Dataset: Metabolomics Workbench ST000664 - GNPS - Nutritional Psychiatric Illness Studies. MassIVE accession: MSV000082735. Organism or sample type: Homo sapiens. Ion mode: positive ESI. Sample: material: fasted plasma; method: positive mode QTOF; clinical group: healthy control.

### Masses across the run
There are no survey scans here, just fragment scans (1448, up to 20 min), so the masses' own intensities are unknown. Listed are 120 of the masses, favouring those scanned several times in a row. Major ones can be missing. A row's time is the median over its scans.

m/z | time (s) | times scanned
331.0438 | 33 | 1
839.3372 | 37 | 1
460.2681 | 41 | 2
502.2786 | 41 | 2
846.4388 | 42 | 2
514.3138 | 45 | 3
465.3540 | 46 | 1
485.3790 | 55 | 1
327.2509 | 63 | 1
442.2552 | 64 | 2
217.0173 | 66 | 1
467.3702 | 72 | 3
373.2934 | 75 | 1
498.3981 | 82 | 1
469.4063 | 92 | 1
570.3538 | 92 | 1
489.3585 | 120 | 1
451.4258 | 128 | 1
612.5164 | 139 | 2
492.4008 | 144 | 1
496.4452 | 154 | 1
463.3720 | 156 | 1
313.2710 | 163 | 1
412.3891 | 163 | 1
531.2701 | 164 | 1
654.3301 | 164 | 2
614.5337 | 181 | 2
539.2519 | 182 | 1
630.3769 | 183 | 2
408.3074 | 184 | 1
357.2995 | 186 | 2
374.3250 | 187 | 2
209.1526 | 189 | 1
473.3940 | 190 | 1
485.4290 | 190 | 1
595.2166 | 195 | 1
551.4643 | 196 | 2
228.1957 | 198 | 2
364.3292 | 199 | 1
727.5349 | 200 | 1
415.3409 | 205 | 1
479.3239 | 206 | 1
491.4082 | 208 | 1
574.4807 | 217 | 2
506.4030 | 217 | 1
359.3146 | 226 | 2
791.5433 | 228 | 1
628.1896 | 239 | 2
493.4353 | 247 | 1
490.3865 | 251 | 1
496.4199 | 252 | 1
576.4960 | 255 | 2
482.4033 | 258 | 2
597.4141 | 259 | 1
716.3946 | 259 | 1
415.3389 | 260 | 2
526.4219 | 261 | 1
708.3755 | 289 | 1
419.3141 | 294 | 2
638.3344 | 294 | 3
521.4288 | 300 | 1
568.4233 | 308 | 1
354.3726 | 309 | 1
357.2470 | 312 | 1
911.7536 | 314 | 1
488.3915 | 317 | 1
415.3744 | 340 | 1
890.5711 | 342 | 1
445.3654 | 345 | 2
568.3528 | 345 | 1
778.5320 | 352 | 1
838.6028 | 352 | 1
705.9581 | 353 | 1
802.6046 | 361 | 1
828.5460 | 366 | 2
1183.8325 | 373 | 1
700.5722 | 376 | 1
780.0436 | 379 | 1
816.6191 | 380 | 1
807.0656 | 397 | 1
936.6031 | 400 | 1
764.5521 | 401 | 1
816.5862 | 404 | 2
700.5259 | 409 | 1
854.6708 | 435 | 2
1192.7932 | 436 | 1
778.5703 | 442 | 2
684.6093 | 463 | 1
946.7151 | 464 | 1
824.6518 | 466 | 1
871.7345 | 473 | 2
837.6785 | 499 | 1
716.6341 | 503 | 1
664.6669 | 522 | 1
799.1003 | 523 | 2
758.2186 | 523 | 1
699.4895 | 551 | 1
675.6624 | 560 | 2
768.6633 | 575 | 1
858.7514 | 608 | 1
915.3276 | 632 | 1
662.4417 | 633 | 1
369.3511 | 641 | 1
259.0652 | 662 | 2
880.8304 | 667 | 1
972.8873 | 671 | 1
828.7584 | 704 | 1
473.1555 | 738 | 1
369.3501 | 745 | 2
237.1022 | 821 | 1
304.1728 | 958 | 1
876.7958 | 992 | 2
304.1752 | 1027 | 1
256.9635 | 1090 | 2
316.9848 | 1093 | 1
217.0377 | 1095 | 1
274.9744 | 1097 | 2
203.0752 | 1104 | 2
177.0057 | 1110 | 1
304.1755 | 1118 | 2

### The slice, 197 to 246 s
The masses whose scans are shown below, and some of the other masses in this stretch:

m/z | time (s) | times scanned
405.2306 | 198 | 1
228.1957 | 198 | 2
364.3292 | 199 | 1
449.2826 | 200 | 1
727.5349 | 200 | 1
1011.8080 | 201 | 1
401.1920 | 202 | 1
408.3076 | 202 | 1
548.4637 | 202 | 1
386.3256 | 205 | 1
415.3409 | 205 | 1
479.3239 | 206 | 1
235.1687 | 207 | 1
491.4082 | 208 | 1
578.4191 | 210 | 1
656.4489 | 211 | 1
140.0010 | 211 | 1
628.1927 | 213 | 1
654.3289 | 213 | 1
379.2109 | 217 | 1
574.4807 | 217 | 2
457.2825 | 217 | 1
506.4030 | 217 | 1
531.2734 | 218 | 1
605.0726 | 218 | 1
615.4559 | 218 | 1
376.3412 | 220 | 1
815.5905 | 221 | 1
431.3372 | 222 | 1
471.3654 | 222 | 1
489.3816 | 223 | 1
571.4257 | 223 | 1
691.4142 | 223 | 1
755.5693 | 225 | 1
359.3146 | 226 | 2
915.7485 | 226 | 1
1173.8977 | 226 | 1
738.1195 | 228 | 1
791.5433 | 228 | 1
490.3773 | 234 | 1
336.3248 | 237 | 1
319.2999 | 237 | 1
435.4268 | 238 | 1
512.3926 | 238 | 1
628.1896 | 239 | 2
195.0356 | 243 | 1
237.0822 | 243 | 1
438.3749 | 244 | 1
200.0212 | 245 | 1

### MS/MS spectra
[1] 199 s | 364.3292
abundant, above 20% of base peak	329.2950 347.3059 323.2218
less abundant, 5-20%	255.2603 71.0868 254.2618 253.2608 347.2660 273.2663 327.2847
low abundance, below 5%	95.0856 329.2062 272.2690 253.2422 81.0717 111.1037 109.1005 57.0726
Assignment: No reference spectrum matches. Ranked ion formulas (unconfirmed): C22H42N3O+ 0.83. If right, neutral C22H41N3O, [M+H]+. If C22H42N3O+: assigned product ions: 347.3059 C22H39N2O+, 329.2950 C22H37N2+, 95.0856 C7H11+, 71.0868 C5H11+. Neutral losses: NH3 to 347.3059, H2O + NH3 to 329.2950.

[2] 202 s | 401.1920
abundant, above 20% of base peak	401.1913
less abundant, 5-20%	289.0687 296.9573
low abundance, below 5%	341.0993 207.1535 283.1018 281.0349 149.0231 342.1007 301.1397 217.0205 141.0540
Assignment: Ion formula probably C21H30NaO6+.

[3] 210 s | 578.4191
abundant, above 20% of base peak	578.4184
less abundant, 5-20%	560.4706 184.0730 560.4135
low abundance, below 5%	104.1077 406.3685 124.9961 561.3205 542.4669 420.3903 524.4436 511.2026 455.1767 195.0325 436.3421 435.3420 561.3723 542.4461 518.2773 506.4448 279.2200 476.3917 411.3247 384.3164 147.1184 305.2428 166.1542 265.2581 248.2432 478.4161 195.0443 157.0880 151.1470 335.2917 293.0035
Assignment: lysophosphatidylcholine; LPC 22:1; C30H60NO7P; [M+H]+.
Fragment ions: 104.1077 C5H14NO+ | 184.0730 C5H15NO4P+ | 406.3685 C26H48NO2+ | 578.4184 precursor

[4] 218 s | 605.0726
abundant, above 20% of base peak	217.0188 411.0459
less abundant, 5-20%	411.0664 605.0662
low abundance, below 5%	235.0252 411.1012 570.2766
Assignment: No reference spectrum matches. Ranked ion formulas (unconfirmed): C19H26O20P+ 0.14.

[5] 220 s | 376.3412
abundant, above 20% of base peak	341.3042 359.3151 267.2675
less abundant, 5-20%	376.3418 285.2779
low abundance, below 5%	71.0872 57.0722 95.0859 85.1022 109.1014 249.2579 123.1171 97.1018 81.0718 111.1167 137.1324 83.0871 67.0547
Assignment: Ion formula C21H46NO4+; adduct and structure open.
Fragment ions: 267.2675 C18H35O+ | 285.2779 C18H37O2+ (loss of C3H9NO2) | 341.3042 C21H41O3+ (loss of H2O + NH3) | 359.3151 C21H43O4+ (loss of NH3) | 376.3418 precursor

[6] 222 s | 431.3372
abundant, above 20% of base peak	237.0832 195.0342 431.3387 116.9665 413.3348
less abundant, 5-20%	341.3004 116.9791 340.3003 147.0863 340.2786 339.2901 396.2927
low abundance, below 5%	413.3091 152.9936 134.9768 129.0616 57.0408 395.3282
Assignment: Ion formula probably C24H47O6+. Much of the strong signal is not assigned to this ion.

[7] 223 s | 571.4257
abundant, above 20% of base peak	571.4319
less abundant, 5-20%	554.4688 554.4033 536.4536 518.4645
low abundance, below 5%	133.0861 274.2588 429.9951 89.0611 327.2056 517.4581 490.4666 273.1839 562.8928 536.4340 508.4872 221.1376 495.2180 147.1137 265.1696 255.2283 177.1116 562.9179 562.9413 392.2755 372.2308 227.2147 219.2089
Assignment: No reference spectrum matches. Formula: undetermined. Neutral losses: NH3 to 554.4033. By mass alone: 89.0611 C4H9O2+. Commonly read as 89.0611 (polyethylene glycol unit), though other structures fit.

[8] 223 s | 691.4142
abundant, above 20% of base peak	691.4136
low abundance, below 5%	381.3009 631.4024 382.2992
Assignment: Ion formula probably C40H60NaO8+.

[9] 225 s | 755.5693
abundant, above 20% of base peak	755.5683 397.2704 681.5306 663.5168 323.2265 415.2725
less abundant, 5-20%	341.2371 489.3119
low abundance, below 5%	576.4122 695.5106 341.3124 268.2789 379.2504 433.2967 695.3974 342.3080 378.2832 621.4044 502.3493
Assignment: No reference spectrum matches. Ranked ion formulas (unconfirmed): C42H80N2O7P+ 0.09.

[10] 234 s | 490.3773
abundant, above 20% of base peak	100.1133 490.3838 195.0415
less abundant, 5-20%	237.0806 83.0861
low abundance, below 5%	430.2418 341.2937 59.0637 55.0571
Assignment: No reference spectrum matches. Formula: undetermined. By mass alone: 100.1133 C6H14N+, 83.0861 C6H11+.

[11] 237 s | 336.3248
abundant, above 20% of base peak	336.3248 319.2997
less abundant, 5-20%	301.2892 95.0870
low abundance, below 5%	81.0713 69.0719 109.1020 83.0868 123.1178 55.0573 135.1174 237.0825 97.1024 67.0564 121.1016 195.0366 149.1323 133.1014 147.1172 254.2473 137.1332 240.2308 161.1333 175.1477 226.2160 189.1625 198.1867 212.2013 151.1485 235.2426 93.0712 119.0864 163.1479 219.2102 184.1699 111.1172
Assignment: Ion formula C22H42NO+; adduct and structure open.
Fragment ions: 83.0868 C6H11+ | 97.1024 C7H13+ | 109.1020 C8H13+ | 121.1016 C9H13+ | 123.1178 C9H15+ | 133.1014 C10H13+ | 135.1174 C10H15+ | 149.1323 C11H17+ | 301.2892 C22H37+ (loss of H2O + NH3) | 319.2997 C22H39O+ (loss of NH3) | 336.3248 precursor

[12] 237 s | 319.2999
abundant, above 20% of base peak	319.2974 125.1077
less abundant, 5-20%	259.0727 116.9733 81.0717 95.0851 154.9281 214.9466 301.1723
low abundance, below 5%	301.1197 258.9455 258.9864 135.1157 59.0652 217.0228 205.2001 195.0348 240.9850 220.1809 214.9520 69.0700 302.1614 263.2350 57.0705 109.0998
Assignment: Ion formula probably C22H39O+. A better scan would help confirm this.

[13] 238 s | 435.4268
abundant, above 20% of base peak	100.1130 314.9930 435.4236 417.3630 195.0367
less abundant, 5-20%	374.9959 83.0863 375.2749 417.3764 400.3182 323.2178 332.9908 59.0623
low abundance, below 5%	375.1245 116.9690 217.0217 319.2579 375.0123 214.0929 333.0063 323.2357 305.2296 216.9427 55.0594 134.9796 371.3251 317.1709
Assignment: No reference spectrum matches. Formula: undetermined. By mass alone: 100.1130 C6H14N+, 83.0863 C6H11+.

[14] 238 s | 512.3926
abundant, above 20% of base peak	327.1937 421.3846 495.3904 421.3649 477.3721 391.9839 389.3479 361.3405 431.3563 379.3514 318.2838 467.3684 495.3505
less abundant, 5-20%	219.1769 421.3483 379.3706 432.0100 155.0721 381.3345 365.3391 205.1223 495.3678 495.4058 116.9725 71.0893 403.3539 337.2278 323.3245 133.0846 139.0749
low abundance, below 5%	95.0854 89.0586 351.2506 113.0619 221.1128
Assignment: Ion formula C29H54NO6+; adduct and structure open. A better scan would help confirm this.

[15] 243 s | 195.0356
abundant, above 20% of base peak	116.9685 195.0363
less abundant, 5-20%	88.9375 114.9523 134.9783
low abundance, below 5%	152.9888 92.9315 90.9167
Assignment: Likely inorganic or metal-containing ion.

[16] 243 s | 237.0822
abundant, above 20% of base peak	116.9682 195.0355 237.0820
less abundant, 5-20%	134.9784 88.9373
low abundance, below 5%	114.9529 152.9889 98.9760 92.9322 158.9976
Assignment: Likely inorganic or metal-containing ion.

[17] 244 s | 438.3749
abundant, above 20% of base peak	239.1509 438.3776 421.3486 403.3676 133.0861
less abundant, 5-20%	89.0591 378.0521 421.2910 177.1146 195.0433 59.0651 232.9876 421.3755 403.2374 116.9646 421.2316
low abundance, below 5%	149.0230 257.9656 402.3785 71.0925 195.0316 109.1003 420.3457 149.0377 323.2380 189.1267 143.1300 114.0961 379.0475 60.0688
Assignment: Ion formula probably C23H52NO6+. Likely class: Organooxygen compounds. A better scan would help confirm this.
Fragment ions: 239.1509 C10H23O6+ | 438.3776 precursor

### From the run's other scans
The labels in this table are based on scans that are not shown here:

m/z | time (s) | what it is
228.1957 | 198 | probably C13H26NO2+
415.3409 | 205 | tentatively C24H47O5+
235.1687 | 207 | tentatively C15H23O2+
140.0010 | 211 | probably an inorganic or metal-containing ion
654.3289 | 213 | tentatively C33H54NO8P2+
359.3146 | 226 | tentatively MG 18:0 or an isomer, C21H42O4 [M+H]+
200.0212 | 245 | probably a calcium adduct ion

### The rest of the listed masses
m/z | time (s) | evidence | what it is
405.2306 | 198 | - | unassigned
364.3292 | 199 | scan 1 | unassigned
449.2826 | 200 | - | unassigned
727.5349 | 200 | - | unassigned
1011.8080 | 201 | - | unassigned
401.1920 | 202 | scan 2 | tentatively C21H30NaO6+
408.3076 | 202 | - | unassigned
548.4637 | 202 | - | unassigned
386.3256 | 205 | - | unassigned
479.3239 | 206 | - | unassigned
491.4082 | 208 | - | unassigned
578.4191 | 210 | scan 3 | LPC 22:1, C30H60NO7P [M+H]+
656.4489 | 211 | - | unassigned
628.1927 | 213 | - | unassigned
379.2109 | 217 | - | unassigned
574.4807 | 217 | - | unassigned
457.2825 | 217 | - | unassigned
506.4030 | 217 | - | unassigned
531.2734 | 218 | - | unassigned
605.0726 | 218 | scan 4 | unassigned
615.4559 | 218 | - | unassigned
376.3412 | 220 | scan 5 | C21H46NO4+
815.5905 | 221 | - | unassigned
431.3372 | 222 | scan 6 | tentatively C24H47O6+ (the spectrum may be mixed)
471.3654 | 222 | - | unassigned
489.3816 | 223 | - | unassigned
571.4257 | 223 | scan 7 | unassigned
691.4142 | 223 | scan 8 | tentatively C40H60NaO8+
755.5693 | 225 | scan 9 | unassigned
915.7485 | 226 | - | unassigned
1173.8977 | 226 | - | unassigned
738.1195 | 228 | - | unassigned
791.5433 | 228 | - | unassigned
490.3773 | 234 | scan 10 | unassigned
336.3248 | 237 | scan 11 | C22H42NO+
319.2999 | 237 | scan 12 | tentatively C22H39O+
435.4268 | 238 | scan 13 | unassigned
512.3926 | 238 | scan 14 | probably C29H54NO6+
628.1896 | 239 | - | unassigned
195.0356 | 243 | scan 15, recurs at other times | probably an inorganic or metal-containing ion (perhaps background, or a peak's tail)
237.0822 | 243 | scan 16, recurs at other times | probably an inorganic or metal-containing ion (perhaps background, or a peak's tail)
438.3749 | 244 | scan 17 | tentatively C23H52NO6+